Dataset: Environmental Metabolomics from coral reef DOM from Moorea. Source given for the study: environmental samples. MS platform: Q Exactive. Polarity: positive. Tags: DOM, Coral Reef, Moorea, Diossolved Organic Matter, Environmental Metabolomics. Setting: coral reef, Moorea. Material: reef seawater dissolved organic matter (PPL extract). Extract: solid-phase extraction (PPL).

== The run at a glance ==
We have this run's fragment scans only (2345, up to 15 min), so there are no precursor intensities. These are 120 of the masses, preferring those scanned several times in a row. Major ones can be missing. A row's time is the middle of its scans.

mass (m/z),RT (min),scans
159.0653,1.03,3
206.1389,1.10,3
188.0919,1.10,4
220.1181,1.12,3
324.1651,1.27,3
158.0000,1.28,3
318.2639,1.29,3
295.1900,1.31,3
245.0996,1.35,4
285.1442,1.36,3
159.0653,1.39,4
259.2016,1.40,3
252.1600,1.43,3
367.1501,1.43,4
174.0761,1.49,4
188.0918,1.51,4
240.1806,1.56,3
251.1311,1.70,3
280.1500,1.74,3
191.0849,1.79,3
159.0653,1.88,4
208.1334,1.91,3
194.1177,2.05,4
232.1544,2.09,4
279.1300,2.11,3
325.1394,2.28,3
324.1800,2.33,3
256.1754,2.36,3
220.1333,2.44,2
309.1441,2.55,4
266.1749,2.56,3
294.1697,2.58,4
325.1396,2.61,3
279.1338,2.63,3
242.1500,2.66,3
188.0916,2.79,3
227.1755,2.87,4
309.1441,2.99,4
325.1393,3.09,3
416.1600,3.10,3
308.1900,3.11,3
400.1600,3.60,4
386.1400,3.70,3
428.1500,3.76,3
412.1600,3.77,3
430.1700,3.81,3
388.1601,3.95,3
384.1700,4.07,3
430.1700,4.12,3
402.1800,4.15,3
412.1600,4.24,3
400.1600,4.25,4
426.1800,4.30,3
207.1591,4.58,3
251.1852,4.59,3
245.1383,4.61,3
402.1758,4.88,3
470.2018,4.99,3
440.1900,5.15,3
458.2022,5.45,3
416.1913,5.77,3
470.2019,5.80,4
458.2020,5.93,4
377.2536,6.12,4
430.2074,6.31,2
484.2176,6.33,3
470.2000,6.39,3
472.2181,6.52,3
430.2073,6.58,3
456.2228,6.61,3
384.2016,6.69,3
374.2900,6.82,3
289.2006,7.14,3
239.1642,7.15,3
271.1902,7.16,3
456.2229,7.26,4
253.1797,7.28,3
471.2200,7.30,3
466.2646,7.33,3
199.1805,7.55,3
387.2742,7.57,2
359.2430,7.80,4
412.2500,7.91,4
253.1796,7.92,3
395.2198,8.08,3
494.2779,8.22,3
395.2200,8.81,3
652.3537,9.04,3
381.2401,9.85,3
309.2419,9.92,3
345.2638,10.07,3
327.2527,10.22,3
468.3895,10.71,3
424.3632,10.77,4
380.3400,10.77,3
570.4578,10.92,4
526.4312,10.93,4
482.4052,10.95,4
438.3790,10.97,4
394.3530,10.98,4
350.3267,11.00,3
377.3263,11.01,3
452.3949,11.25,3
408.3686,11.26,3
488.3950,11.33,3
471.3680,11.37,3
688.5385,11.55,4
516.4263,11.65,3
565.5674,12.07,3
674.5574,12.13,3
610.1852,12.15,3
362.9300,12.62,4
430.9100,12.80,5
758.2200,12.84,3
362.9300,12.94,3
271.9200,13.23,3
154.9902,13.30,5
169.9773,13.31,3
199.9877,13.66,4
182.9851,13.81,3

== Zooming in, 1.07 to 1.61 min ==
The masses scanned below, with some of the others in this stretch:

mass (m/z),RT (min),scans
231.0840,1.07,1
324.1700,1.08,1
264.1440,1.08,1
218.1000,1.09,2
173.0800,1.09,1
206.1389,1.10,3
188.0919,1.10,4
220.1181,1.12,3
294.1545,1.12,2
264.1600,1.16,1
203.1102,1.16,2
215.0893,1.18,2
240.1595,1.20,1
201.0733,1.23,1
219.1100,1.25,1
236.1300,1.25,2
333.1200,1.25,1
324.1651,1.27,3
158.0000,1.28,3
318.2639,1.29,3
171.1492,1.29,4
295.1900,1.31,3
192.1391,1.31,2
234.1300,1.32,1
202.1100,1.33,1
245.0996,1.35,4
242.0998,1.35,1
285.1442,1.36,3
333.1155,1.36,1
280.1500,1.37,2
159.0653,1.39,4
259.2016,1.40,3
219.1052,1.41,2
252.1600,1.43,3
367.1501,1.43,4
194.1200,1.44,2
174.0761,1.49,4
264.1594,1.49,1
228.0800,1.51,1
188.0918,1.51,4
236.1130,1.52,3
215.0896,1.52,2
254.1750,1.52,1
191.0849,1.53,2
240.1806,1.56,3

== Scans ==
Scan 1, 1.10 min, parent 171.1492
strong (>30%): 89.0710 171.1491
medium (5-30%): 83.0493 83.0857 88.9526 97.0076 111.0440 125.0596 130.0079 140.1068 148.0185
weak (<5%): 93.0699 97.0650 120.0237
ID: Ion C9H19N2O+, likely [M+H]+ of C9H18N2O; structure open. (p = 0.94).
Assigned peaks: m/z 171.1491 C9H19N2O+ (precursor); m/z 140.1068 C8H14NO+ (CH5N lost); m/z 97.0650 C6H9O+ (C3H10N2 lost); m/z 93.0699 C7H9+; m/z 89.0710 C3H9N2O+ (C6H10 lost); m/z 83.0857 C6H11+ (C3H8N2O lost); m/z 83.0493 C5H7O+ (C4H12N2 lost)

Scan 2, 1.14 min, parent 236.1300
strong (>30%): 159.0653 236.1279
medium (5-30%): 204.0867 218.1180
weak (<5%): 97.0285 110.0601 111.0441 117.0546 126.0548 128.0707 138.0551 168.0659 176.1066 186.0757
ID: Tentative composition C13H18NO3+.

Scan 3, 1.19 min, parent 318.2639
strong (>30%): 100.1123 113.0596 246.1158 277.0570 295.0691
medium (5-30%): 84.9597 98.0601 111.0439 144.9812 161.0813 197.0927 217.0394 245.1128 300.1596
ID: By mass alone: 161.0813 C7H13O4+, 113.0596 C6H9O2+, 111.0439 C6H7O2+, 100.1123 C6H14N+, 98.0601 C5H8NO+.

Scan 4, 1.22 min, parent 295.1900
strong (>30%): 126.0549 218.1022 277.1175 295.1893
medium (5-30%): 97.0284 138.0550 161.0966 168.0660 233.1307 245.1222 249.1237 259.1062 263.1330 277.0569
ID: By mass alone: 97.0284 C5H5O2+.

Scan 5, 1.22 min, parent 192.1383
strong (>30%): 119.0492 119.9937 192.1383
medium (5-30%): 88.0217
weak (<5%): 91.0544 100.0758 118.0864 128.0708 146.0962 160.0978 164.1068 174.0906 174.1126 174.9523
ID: Composition C12H18NO+; not identified further. This scan alone may not settle the call.

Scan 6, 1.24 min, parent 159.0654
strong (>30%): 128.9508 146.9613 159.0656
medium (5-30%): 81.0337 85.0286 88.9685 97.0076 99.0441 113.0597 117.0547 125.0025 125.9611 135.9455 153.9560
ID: Composition C7H11O4+; not identified further. May be an in-source fragment. Some main peaks are unassigned, so the spectrum may be mixed.

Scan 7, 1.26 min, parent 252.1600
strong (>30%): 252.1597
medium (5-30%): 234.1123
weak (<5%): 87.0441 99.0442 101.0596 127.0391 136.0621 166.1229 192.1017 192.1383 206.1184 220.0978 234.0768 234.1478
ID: Tentative composition C14H22NO3+.

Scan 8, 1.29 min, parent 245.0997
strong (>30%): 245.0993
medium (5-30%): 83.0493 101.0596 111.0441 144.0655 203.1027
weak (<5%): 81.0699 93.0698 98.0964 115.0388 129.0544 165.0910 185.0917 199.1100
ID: By mass alone: 101.0596 C5H9O2+, 98.0964 C6H12N+, 93.0698 C7H9+, 83.0493 C5H7O+, 81.0699 C6H9+.

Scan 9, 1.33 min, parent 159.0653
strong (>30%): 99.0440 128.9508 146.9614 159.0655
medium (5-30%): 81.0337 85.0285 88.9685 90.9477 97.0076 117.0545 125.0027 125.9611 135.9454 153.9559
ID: Composition C7H11O4+; not identified further. May be an in-source fragment. Some main peaks are unassigned, so the spectrum may be mixed.

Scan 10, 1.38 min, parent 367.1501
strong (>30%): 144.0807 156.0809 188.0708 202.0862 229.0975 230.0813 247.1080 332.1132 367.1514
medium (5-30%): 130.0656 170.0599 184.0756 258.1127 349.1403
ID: [M+H]+ of C17H22N2O7; probably 1-beta-D-Glucopyranosyl-L-tryptophan, NC(Cc1cn(C2OC(CO)C(O)C(O)C2O)c2ccccc12)C(=O)O or a near isomer. (p = 0.75).
Assigned peaks: m/z 367.1514 C17H23N2O7+ (precursor); m/z 349.1403 C17H21N2O6+ (H2O lost); m/z 332.1132 C17H18NO6+ (H2O + NH3 lost); m/z 258.1127 C15H16NO3+ (C2H7NO4 lost); m/z 247.1080 C13H15N2O3+ (C4H8O4 lost); m/z 230.0813 C13H12NO3+ (C4H11NO4 lost); m/z 229.0975 C13H13N2O2+ (C4H10O5 lost); m/z 202.0862 C12H12NO2+ (C5H11NO5 lost); m/z 188.0708 C11H10NO2+ (C6H13NO5 lost); m/z 184.0756 C12H10NO+ (C5H13NO6 lost); m/z 170.0599 C11H8NO+ (C6H15NO6 lost); m/z 156.0809 C11H10N+; m/z 144.0807 C10H10N+; m/z 130.0656 C9H8N+

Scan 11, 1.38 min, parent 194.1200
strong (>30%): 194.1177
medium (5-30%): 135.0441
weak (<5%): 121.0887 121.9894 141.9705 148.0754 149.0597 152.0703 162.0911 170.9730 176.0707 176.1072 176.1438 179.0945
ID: Ion C11H16NO2+, likely [M+H]+ of C11H15NO2; structure open. (p = 0.82).
Assigned peaks: m/z 194.1177 C11H16NO2+ (precursor); m/z 176.1072 C11H14NO+ (H2O lost); m/z 162.0911 C10H12NO+ (CH4O lost); m/z 152.0703 C8H10NO2+ (C3H6 lost); m/z 149.0597 C9H9O2+ (C2H7N lost); m/z 148.0754 C9H10NO+ (C2H6O lost); m/z 135.0441 C8H7O2+ (C3H9N lost); m/z 121.0887 C8H11N+•

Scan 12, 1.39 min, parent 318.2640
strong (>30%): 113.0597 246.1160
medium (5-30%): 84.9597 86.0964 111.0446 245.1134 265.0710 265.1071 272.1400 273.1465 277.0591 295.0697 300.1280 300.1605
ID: By mass alone: 113.0597 C6H9O2+, 111.0446 C6H7O2+, 86.0964 C5H12N+.

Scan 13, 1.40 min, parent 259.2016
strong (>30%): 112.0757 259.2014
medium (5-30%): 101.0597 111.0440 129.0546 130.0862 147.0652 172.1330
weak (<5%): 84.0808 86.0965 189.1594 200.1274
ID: Tentative composition C13H27N2O3+. (p = 0.84).
Assigned peaks: m/z 259.2014 C13H27N2O3+ (precursor); m/z 172.1330 C9H18NO2+ (C4H9NO lost); m/z 130.0862 C6H12NO2+ (C7H15NO lost); m/z 129.0546 C6H9O3+ (C7H18N2 lost); m/z 112.0757 C6H10NO+ (C7H17NO2 lost); m/z 111.0440 C6H7O2+; m/z 101.0597 C5H9O2+ (C8H18N2O lost)

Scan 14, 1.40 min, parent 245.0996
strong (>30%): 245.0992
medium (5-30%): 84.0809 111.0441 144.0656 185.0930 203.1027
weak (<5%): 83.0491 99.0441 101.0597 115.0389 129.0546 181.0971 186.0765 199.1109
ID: By mass alone: 101.0597 C5H9O2+, 84.0809 C5H10N+, 83.0491 C5H7O+.

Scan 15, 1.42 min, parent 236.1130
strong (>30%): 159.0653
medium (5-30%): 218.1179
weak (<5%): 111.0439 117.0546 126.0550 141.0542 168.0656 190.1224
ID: Likely triacetin, CC(=O)OCC(COC(C)=O)OC(C)=O (C9H14O6, [M+NH4]+). (p = 0.80).
Assigned peaks: m/z 159.0653 C7H11O4+ (C2H7NO2 lost); m/z 117.0546 C5H9O3+ (C4H9NO3 lost)
Chance of each structure for C9H14O6 [M+NH4]+: triacetin, CC(=O)OCC(COC(C)=O)OC(C)=O, p=80%; 1,1-diacetyloxypropan-2-yl acetate, CC(=O)OC(C)C(OC(C)=O)OC(C)=O, p=4%; something else, p=16%

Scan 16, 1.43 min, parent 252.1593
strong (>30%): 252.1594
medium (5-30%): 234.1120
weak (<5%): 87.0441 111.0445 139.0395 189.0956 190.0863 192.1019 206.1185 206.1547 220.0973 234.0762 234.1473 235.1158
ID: Tentative composition C14H22NO3+.

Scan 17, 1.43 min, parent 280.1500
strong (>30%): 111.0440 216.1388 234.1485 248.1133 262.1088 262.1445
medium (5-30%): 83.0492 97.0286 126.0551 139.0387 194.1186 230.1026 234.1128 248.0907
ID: By mass alone: 111.0440 C6H7O2+, 83.0492 C5H7O+.

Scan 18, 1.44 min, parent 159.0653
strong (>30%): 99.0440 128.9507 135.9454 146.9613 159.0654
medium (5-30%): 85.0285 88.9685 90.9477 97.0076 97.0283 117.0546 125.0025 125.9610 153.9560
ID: Ion C7H11O4+, likely [M+H]+ of C7H10O4; structure open. Some main peaks are unassigned, so the spectrum may be mixed.

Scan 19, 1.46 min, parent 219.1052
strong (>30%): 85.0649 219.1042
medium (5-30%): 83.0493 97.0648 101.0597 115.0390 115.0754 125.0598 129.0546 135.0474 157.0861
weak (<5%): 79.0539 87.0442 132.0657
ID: Tentative composition C10H19O3S+. This scan alone may not settle the call. (p = 0.86).
Assigned peaks: m/z 219.1042 C10H19O3S+ (precursor); m/z 157.0861 C8H13O3+ (C2H6S lost); m/z 135.0474 C5H11O2S+ (C5H8O lost); m/z 129.0546 C6H9O3+ (C4H10S lost); m/z 125.0598 C7H9O2+; m/z 115.0754 C6H11O2+ (C4H8OS lost); m/z 115.0390 C5H7O3+ (C5H12S lost); m/z 101.0597 C5H9O2+ (C5H10OS lost); m/z 97.0648 C6H9O+ (C4H10O2S lost); m/z 87.0442 C4H7O2+ (C6H12OS lost); m/z 85.0649 C5H9O+ (C5H10O2S lost); m/z 83.0493 C5H7O+ (C5H12O2S lost)

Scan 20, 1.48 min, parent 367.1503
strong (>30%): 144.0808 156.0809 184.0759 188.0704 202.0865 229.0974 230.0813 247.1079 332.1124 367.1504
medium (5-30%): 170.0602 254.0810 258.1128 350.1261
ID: Precursor loses H2O + NH3 to 332.1124. Tentative formulas, best first: C17H23N2O7+ 0.93. Top candidate: [M+H]+ of C17H22N2O7. Assuming C17H23N2O7+: fragments: 332.1124 C17H18NO6+, 258.1128 C15H16NO3+, 254.0810 C15H12NO3+, 247.1079 C13H15N2O3+, 230.0813 C13H12NO3+, 229.0974 C13H13N2O2+, 202.0865 C12H12NO2+, 188.0704 C11H10NO2+, 184.0759 C12H10NO+, 170.0602 C11H8NO+, 156.0809 C11H10N+, 144.0808 C10H10N+.

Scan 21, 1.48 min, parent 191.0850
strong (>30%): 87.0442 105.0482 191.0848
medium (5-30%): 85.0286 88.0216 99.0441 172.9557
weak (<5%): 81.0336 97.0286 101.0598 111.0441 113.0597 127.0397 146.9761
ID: Ion C7H15N2O2S+, likely [M+H]+ of C7H14N2O2S; structure open. (p = 0.81).
Assigned peaks: m/z 191.0848 C7H15N2O2S+ (precursor); m/z 113.0597 C6H9O2+ (CH6N2S lost); m/z 111.0441 C6H7O2+; m/z 105.0482 C3H9N2S+ (C4H6O2 lost); m/z 101.0598 C5H9O2+ (C2H6N2S lost); m/z 99.0441 C5H7O2+ (C2H8N2S lost); m/z 97.0286 C5H5O2+; m/z 88.0216 C3H6NS+ (C4H9NO2 lost); m/z 87.0442 C4H7O2+ (C3H8N2S lost); m/z 85.0286 C4H5O2+ (C3H10N2S lost); m/z 81.0336 C5H5O+

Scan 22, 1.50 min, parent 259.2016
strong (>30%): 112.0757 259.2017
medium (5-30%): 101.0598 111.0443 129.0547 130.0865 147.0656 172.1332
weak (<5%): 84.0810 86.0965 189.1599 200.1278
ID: Tentative composition C13H27N2O3+. (p = 0.84).
Assigned peaks: m/z 259.2017 C13H27N2O3+ (precursor); m/z 172.1332 C9H18NO2+ (C4H9NO lost); m/z 130.0865 C6H12NO2+ (C7H15NO lost); m/z 129.0547 C6H9O3+ (C7H18N2 lost); m/z 112.0757 C6H10NO+ (C7H17NO2 lost); m/z 111.0443 C6H7O2+; m/z 101.0598 C5H9O2+ (C8H18N2O lost)

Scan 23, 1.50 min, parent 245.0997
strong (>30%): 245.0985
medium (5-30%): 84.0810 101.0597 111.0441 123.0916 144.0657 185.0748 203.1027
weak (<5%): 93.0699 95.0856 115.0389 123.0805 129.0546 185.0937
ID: By mass alone: 123.0916 C7H11N2+, 101.0597 C5H9O2+, 95.0856 C7H11+, 93.0699 C7H9+, 84.0810 C5H10N+.

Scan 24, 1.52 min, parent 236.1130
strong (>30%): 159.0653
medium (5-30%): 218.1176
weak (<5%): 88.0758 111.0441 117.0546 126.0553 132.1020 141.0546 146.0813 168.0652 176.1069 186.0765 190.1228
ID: Likely triacetin, CC(=O)OCC(COC(C)=O)OC(C)=O (C9H14O6, [M+NH4]+). (p = 0.80).
Assigned peaks: m/z 159.0653 C7H11O4+ (C2H7NO2 lost); m/z 117.0546 C5H9O3+ (C4H9NO3 lost)
Chance of each structure for C9H14O6 [M+NH4]+: triacetin, CC(=O)OCC(COC(C)=O)OC(C)=O, p=80%; 1,1-diacetyloxypropan-2-yl acetate, CC(=O)OC(C)C(OC(C)=O)OC(C)=O, p=4%; something else, p=16%

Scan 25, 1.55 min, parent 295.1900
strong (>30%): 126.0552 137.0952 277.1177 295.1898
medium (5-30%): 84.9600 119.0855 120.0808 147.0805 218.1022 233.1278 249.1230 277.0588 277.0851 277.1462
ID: By mass alone: 120.0808 C8H10N+, 119.0855 C9H11+.

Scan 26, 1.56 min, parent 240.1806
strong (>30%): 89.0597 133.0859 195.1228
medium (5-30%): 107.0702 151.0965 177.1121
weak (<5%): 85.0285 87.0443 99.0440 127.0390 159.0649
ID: Likely 3,6,9,12-Tetraoxatetradecan-1-ol, CCOCCOCCOCCOCCO (C10H22O5, [M+NH4]+). (p = 0.72).
Assigned peaks: m/z 195.1228 C8H19O5+ (C2H7N lost); m/z 177.1121 C8H17O4+; m/z 151.0965 C6H15O4+ (piece *OCCOCCOCCO); m/z 107.0702 C4H11O3+ (piece *OCCOCCO); m/z 99.0440 C5H7O2+; m/z 89.0597 C4H9O2+
Chance of each structure for C10H22O5 [M+NH4]+: 3,6,9,12-Tetraoxatetradecan-1-ol, CCOCCOCCOCCOCCO, p=72%; something else, p=28%

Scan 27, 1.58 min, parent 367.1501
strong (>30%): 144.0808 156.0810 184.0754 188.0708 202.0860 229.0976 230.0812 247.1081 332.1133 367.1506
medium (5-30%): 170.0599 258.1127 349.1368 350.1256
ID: Precursor loses H2O + NH3 to 332.1133. Tentative formulas, best first: C17H23N2O7+ 0.91. Top candidate: [M+H]+ of C17H22N2O7. Assuming C17H23N2O7+: assigned ions: 332.1133 C17H18NO6+, 258.1127 C15H16NO3+, 247.1081 C13H15N2O3+, 230.0812 C13H12NO3+, 229.0976 C13H13N2O2+, 202.0860 C12H12NO2+, 188.0708 C11H10NO2+, 184.0754 C12H10NO+, 170.0599 C11H8NO+, 156.0810 C11H10N+, 144.0808 C10H10N+.

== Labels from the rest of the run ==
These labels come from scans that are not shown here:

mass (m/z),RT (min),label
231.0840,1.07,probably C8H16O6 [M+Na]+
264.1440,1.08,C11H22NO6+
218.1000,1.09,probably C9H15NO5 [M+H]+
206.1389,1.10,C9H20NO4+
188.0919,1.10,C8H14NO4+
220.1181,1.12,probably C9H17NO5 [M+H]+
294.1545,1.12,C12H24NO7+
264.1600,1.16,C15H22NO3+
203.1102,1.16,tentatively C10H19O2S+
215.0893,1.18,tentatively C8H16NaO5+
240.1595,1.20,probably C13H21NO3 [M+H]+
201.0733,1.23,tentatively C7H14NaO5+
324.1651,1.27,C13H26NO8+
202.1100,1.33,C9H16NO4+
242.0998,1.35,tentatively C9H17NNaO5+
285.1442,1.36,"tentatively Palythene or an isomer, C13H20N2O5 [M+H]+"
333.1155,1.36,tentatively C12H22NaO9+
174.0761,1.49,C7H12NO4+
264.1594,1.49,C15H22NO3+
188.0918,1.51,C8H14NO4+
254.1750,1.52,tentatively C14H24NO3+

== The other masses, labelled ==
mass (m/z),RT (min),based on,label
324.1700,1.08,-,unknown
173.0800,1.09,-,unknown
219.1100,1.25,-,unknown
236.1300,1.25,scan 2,tentatively C13H18NO3+
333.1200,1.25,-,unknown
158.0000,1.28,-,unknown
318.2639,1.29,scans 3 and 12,unknown
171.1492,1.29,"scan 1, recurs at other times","probably C9H18N2O [M+H]+ (perhaps background, or a peak's tail)"
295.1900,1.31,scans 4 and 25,unknown
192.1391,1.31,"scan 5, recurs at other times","probably C12H18NO+ (perhaps background, or a peak's tail)"
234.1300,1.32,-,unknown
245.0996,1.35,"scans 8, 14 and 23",unknown
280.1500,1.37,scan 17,unknown
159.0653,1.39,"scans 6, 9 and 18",probably C7H10O4 [M+H]+ (the spectrum may be mixed)
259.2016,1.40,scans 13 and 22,tentatively C13H27N2O3+
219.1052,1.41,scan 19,tentatively C10H19O3S+
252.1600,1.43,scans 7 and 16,tentatively C14H22NO3+
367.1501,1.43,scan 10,"likely 1-beta-D-Glucopyranosyl-L-tryptophan or an isomer, C17H22N2O7 [M+H]+"
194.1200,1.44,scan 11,probably C11H15NO2 [M+H]+
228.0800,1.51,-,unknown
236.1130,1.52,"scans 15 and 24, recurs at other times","likely triacetin, C9H14O6 [M+NH4]+ (perhaps background, or a peak's tail)"
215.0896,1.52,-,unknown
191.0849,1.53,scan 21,probably C7H14N2O2S [M+H]+
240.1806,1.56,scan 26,"likely 3,6,9,12-Tetraoxatetradecan-1-ol, C10H22O5 [M+NH4]+, usually a lab contaminant"